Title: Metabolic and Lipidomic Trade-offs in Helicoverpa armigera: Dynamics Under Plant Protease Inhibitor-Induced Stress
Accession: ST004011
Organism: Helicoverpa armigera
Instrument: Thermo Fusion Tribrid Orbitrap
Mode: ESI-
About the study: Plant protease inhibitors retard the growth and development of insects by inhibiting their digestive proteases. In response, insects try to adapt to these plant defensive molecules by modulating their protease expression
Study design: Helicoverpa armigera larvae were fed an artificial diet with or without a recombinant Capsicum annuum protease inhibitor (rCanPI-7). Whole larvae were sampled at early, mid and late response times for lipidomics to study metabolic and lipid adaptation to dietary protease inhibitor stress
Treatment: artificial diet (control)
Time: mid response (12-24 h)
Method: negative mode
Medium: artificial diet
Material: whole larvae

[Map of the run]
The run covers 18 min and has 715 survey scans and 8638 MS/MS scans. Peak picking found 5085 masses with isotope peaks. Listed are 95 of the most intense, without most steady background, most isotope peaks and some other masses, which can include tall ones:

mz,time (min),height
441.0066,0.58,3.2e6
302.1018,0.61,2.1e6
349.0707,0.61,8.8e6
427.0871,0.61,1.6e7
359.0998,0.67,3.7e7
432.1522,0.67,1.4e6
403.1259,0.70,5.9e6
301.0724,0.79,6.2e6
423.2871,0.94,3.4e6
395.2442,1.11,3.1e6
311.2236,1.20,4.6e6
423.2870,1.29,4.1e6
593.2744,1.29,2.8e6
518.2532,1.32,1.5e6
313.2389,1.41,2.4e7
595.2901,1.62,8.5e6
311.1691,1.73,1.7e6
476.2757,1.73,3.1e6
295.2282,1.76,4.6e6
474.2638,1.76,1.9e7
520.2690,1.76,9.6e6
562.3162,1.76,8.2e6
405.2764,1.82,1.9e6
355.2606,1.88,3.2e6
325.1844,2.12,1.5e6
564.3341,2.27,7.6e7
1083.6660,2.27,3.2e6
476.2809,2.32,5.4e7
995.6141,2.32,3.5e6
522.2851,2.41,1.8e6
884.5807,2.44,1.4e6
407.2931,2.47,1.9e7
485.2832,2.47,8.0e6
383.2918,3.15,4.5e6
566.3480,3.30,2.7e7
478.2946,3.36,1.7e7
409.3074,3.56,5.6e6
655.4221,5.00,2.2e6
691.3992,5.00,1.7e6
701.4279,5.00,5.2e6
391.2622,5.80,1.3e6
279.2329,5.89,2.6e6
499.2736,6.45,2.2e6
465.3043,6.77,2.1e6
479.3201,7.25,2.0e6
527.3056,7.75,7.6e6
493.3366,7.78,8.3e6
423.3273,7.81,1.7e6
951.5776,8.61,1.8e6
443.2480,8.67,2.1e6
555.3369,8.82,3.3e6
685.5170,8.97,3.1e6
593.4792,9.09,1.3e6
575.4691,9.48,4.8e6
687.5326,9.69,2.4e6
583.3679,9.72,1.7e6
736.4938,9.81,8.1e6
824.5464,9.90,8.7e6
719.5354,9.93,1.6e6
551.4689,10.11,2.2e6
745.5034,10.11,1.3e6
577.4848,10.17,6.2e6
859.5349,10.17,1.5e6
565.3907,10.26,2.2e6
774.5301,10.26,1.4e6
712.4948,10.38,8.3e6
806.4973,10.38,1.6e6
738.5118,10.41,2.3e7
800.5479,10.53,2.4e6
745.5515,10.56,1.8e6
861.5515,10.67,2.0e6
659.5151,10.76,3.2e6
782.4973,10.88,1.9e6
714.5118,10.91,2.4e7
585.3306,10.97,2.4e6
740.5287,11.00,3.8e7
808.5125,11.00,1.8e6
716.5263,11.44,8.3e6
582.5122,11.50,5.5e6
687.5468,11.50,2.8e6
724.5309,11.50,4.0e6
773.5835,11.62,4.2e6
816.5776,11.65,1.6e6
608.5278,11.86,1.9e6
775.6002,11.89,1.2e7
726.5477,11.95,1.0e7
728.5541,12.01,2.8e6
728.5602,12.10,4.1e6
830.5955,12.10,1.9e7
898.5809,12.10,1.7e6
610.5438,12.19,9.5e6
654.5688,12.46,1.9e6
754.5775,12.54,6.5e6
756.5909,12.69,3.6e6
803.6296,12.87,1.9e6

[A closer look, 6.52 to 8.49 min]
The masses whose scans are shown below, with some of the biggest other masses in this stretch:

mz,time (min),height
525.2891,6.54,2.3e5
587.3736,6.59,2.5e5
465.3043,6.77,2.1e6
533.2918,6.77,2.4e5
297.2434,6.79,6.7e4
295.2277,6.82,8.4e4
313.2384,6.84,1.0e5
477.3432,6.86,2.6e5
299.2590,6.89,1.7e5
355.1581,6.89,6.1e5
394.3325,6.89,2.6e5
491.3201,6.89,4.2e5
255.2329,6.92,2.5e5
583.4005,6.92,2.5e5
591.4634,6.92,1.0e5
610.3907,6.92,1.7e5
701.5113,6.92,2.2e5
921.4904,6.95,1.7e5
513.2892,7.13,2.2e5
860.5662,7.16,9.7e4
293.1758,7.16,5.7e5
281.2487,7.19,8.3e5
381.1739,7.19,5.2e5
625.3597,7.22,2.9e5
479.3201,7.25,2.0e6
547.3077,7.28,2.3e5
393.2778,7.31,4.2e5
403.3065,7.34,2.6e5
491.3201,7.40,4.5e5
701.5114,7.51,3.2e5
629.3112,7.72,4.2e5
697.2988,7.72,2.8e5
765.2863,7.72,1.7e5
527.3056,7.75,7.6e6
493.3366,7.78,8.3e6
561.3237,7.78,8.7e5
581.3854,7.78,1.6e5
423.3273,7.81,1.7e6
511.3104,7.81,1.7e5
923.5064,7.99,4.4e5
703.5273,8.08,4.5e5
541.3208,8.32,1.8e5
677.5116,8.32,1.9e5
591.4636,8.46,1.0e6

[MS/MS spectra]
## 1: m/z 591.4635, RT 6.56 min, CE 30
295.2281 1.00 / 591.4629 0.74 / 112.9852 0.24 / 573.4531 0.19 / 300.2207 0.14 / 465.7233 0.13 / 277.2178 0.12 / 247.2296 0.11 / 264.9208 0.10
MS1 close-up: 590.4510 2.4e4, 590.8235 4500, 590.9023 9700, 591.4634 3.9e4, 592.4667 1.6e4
The ion is C36H63O6-. Estimated probability 0.94.
Fragment ions: 277.2178 C18H29O2-; 295.2281 C18H31O3-; 573.4531 C36H61O5- (loss of H2O); 591.4629 precursor

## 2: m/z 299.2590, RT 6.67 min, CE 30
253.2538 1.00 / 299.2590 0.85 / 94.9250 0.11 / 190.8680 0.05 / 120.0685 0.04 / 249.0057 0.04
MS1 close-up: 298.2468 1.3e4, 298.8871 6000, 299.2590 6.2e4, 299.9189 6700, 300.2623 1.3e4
The ion is C18H35O3-. Estimated probability 0.99. Likely class: Fatty Acyls.
Fragment ions: 253.2538 C17H33O- (loss of CH2O2); 299.2590 precursor

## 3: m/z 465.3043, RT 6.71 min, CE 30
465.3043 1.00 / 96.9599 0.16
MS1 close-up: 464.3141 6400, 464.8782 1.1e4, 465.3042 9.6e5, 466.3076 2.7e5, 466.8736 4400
Ion C27H45O4S-, likely [M-H]- of C27H46O4S; structure open. Estimated probability 0.85. Likely class: Steroids and steroid derivatives. A better scan would help confirm this.
Candidates for C27H46O4S [M-H]-, with the chance of each: cholesterol sulfate, CC(C)CCCC(C)C1CCC2C3CC=C4CC(OS(=O)(=O)O)CCC4(C)C3CCC12C (37%); CC(C)CCCC(C)C1CCC2C3CC=C4C(OS(=O)(=O)O)CCCC4(C)C3CCC12C (13%); CC(CCC(C)(C)C)C1CCC2C3CC=C4CC(OS(=O)(=O)O)CCC4(C)C3CCC12C (8%); CC(C)CCCC(C)C1CC2C3CC=C4CC(OS(=O)(=O)O)CCC4(C)C3CCC2(C)C1 (6%); CC(C)CCCC(C)C1CCC2C3CC=C4CCCC(OS(=O)(=O)O)C4(C)C3CCC12C (6%); something else (30%)
Fragment ions: 96.9599 HO4S-; 465.3043 precursor

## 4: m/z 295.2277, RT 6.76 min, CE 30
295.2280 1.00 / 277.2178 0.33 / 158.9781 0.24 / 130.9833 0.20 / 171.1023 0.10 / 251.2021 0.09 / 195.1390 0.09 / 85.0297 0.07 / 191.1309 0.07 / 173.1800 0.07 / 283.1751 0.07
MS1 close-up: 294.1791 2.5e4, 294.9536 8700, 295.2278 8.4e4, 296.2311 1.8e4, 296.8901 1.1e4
The ion is C18H31O3-. Estimated probability 0.98. Likely class: Fatty Acyls.
Fragment ions: 85.0297 C4H5O2-; 171.1023 C9H15O3- (loss of C9H16); 195.1390 C12H19O2- (loss of C6H12O); 251.2021 C16H27O2- (loss of C2H4O); 277.2178 C18H29O2- (loss of H2O); 295.2280 precursor

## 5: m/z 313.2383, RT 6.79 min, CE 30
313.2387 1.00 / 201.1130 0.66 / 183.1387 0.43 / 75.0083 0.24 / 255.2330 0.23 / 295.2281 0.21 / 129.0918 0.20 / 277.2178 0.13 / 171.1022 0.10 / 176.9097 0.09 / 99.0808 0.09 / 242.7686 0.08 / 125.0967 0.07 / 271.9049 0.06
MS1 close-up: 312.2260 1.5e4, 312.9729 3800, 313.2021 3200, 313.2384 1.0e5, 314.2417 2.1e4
The ion is C18H33O4-. Estimated probability 1.00. Likely class: Fatty Acyls.
Fragment ions: 75.0083 C2H3O3-; 99.0808 C6H11O-; 125.0967 C8H13O- (loss of C10H20O3); 129.0918 C7H13O2- (loss of C11H20O2); 171.1022 C9H15O3- (loss of C9H18O); 183.1387 C11H19O2- (loss of C7H14O2); 201.1130 C10H17O4- (loss of C8H16); 255.2330 C16H31O2- (loss of C2H2O2); 277.2178 C18H29O2- (loss of 2 H2O); 295.2281 C18H31O3- (loss of H2O); 313.2387 precursor

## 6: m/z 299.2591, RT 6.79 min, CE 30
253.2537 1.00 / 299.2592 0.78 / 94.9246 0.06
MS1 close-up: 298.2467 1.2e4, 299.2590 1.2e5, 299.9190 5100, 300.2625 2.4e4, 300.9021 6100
The ion is C18H35O3-. Estimated probability 1.00. Likely class: Fatty Acyls.
Fragment ions: 253.2537 C17H33O- (loss of CH2O2); 299.2592 precursor

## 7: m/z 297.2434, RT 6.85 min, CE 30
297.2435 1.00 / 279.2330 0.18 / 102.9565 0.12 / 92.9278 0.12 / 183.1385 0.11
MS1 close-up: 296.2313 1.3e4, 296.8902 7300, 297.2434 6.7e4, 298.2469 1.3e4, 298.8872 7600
The ion is C18H33O3-. Estimated probability 0.99.
Fragment ions: 183.1385 C11H19O2- (loss of C7H14O); 279.2330 C18H31O2- (loss of H2O); 297.2435 precursor

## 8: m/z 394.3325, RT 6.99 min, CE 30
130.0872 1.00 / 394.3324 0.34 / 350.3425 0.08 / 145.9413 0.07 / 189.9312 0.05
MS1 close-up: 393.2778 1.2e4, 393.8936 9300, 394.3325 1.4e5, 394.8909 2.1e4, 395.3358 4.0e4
Ion C24H44NO3-, likely [M-H]- of C24H45NO3; structure open. Estimated probability 0.98. Likely class: Carboxylic acids and derivatives.
Fragment ions: 130.0872 C6H12NO2-; 350.3425 C23H44NO- (loss of CO2); 394.3324 precursor

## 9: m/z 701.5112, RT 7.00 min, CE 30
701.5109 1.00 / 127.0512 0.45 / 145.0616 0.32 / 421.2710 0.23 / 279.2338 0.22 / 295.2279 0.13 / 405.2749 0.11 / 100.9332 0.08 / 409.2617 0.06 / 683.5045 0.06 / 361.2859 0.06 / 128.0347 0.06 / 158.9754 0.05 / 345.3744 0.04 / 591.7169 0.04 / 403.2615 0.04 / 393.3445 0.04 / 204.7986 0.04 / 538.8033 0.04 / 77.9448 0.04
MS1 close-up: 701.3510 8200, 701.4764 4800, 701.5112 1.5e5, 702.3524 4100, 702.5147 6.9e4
Formula only (level 4): C41H70N2O7, [M-H]-.
Fragment ions: 127.0512 C5H7N2O2-; 128.0347 C5H6NO3-; 145.0616 C5H9N2O3-; 279.2338 C18H31O2-; 295.2279 C18H31O3-; 361.2859 C22H37N2O2-; 403.2615 C23H35N2O4-; 405.2749 C23H37N2O4-; 409.2617 C26H35NO3-•; 421.2710 C23H37N2O5-; 701.5109 precursor

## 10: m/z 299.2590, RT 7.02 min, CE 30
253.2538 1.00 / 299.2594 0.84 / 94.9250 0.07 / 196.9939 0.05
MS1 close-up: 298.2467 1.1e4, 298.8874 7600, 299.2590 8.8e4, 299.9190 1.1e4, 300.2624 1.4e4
The ion is C18H35O3-. Estimated probability 1.00. Likely class: Fatty Acyls.
Fragment ions: 253.2538 C17H33O- (loss of CH2O2); 299.2594 precursor

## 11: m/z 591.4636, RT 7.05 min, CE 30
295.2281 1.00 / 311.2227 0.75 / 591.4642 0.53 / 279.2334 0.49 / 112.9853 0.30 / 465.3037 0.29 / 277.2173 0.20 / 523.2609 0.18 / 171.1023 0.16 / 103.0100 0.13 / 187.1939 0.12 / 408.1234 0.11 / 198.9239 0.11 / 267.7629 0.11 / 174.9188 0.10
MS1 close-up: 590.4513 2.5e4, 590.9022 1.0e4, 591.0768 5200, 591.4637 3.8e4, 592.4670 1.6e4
The ion is C36H63O6-. Estimated probability 0.98. Likely class: Fatty Acyls.
Fragment ions: 171.1023 C9H15O3-; 277.2173 C18H29O2-; 279.2334 C18H31O2-; 295.2281 C18H31O3-; 311.2227 C18H31O4-; 591.4642 precursor

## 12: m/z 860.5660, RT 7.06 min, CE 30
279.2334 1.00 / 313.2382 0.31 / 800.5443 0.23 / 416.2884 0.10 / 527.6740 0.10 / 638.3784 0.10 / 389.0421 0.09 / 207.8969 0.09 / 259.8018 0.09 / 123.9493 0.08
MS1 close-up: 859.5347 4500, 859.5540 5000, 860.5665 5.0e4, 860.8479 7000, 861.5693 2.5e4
Ion C45H83NO12P-, likely [M+HCOO]- of C44H82NO10P; structure open. Estimated probability 0.94. Likely class: Glycerophospholipids.
Fragment ions: 279.2334 C18H31O2-; 313.2382 C18H33O4-; 800.5443 C43H79NO10P- (loss of C2H4O2)

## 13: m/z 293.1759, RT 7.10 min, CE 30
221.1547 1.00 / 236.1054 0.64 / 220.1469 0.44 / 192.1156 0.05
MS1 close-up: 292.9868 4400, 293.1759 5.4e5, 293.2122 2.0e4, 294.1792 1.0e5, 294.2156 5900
The ion is best explained as C17H25O4-.
Fragment ions: 220.1469 C14H20O2-•; 221.1547 C14H21O2- (loss of C3H4O2); 236.1054 C13H16O4-•

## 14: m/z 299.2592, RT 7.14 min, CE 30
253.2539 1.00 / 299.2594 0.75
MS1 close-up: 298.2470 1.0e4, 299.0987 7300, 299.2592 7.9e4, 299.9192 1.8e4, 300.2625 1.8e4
The ion is C18H35O3-. Estimated probability 1.00. Likely class: Fatty Acyls.
Fragment ions: 253.2539 C17H33O- (loss of CH2O2); 299.2594 precursor

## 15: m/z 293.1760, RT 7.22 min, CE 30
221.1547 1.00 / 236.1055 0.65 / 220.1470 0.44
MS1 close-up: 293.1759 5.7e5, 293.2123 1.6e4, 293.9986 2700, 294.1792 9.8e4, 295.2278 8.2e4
Precursor ion composition C17H25O4-; no structure assigned.
Fragment ions: 220.1470 C14H20O2-•; 221.1547 C14H21O2- (loss of C3H4O2); 236.1055 C13H16O4-•

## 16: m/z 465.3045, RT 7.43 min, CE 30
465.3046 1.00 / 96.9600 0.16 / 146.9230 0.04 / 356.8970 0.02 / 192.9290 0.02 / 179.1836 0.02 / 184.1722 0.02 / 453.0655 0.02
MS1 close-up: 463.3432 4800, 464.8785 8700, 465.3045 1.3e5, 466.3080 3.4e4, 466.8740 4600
Ion C27H45O4S-, likely [M-H]- of C27H46O4S; structure open. Estimated probability 0.81. Likely class: Steroids and steroid derivatives. A better scan would help confirm this.
Candidates for C27H46O4S [M-H]-, with the chance of each: cholesterol sulfate, CC(C)CCCC(C)C1CCC2C3CC=C4CC(OS(=O)(=O)O)CCC4(C)C3CCC12C (37%); CC(CCC(C)(C)C)C1CCC2C3CC=C4CC(OS(=O)(=O)O)CCC4(C)C3CCC12C (12%); CC(C)CCCC(C)C1CC2C3CC=C4CC(OS(=O)(=O)O)CCC4(C)C3CCC2(C)C1 (9%); CC(C)CCCC(C)C1CCC2C3CC=C4CCCC(OS(=O)(=O)O)C4(C)C3CCC12C (6%); CCCCCCCCC1CCC2C3CC=C4CC(OS(=O)(=O)O)CCC4(C)C3CCC12C (4%); something else (32%)
Fragment ions: 96.9600 HO4S-; 465.3046 precursor

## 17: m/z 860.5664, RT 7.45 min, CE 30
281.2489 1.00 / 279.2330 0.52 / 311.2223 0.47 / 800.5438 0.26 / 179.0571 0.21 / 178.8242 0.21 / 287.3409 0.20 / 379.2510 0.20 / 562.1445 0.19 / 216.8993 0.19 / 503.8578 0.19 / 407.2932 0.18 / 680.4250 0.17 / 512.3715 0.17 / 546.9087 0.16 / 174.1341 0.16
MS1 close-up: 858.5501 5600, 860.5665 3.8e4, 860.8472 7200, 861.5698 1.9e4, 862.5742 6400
Tentatively the lipid PS 37:2 (C43H80NO10P, [M+CH3COO]-). Estimated probability 0.66.
Fragment ions: 179.0571 C6H11O6-; 279.2330 C18H31O2-; 281.2489 C18H33O2-; 311.2223 C18H31O4-; 407.2932 C21H44O5P-; 512.3715 C25H55NO7P-; 800.5438 C43H79NO10P- (loss of C2H4O2)

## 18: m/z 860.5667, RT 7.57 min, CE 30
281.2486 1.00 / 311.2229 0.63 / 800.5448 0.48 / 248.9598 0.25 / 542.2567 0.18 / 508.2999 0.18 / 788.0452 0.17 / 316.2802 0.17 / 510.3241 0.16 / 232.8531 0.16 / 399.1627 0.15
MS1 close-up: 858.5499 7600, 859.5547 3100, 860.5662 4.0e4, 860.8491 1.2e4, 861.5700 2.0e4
Tentatively the lipid PC 36:3;O2 (C44H82NO10P, [M+HCOO]-). Estimated probability 0.73.
Fragment ions: 281.2486 C18H33O2-; 311.2229 C18H31O4-; 800.5448 C43H79NO10P- (loss of C2H4O2)

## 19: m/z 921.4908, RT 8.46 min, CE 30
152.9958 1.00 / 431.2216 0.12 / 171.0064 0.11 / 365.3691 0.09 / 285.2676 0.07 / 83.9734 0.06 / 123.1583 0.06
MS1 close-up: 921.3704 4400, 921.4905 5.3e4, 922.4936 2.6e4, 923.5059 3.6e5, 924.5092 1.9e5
[M-H]- of C45H80O15P2; a weak lead is CCC=CC=CC=CCCCCCCCCCC(=O)OCC(O)COP(=O)(O)OCC(O)COP(=O)(O)OCC(O)COC(=O)CCCCCCCCC=CC=CCCCCC or something close to it. Estimated probability 0.52. Likely class: Glycerophospholipids.
Candidates for C45H80O15P2 [M-H]-, with the chance of each: CCC=CC=CC=CCCCCCCCCCC(=O)OCC(O)COP(=O)(O)OCC(O)COP(=O)(O)OCC(O)COC(=O)CCCCCCCCC=CC=CCCCCC (42%); something else (58%)
Fragment ions: 152.9958 C3H6O5P-; 171.0064 C3H8O6P-

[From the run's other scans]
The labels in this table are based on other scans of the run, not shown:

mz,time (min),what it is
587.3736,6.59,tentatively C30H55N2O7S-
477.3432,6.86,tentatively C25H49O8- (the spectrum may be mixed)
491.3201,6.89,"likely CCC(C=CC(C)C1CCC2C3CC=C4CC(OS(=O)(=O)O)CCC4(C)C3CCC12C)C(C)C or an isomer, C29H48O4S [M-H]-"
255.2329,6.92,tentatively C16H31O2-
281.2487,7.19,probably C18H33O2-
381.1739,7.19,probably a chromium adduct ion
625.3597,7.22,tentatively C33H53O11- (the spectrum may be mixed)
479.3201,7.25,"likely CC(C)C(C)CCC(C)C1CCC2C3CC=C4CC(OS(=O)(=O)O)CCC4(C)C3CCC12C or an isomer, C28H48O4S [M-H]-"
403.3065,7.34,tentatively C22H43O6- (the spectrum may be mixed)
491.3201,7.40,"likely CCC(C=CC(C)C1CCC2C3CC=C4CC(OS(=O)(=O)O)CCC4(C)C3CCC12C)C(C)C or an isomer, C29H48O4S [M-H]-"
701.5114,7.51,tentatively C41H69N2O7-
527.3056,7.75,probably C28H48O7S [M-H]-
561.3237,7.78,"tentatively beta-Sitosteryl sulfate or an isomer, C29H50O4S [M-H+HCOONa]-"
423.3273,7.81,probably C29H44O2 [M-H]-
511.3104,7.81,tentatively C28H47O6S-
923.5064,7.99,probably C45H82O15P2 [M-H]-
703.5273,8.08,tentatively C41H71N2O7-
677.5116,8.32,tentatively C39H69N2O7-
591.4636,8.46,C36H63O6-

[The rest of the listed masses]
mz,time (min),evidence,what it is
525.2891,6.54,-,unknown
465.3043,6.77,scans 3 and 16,probably C27H46O4S [M-H]-
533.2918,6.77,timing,probably [M-H+HCOONa]- of the molecule that gives 465.3043 (C27H46O4S)
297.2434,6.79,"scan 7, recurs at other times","C18H33O3- (perhaps background, or a peak's tail)"
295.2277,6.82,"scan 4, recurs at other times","C18H31O3- (perhaps background, or a peak's tail)"
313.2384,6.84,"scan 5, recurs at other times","C18H33O4- (perhaps background, or a peak's tail)"
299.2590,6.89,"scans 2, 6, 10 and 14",C18H35O3-
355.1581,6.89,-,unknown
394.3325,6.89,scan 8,probably C24H45NO3 [M-H]-
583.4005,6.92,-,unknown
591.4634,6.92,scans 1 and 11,C36H63O6-
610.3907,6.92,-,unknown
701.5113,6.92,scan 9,probably C41H70N2O7 [M-H]-
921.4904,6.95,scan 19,"tentatively CCC=CC=CC=CCCCCCCCCCC(=O)OCC(O)COP(=O)(O)OCC(O)COP(=O)(O)OCC(O)COC(=O)CCCCCCCCC=CC=CCCCCC or an isomer, C45H80O15P2 [M-H]-"
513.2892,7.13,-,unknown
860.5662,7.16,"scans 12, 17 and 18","tentatively PS 37:2, C43H80NO10P [M+CH3COO]-"
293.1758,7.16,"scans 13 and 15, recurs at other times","C17H25O4- (perhaps background, or a peak's tail)"
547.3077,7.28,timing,probably [M-H+HCOONa]- of the molecule that gives 479.3201 (C28H48O4S)
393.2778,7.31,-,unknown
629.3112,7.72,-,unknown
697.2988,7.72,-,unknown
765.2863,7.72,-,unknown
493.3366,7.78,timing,probably [M-H]- of the molecule that gives 561.3237 (tentatively beta-Sitosteryl sulfate or an isomer)
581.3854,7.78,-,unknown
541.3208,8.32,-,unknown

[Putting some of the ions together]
- At 6.77 min, 2 masses probably come from one molecule, C27H46O4S: 465.3043 [M-H]- and 533.2918 [M-H+HCOONa]-.
- At 7.25 min, 2 masses probably come from one molecule, likely CC(C)C(C)CCC(C)C1CCC2C3CC=C4CC(OS(=O)(=O)O)CCC4(C)C3CCC12C or an isomer (C28H48O4S): 479.3201 [M-H]- and 547.3077 [M-H+HCOONa]-.
- At 7.78 min, 2 masses probably come from one molecule, tentatively beta-Sitosteryl sulfate or an isomer (C29H50O4S): 561.3237 [M-H+HCOONa]- and 493.3366 [M-H]-.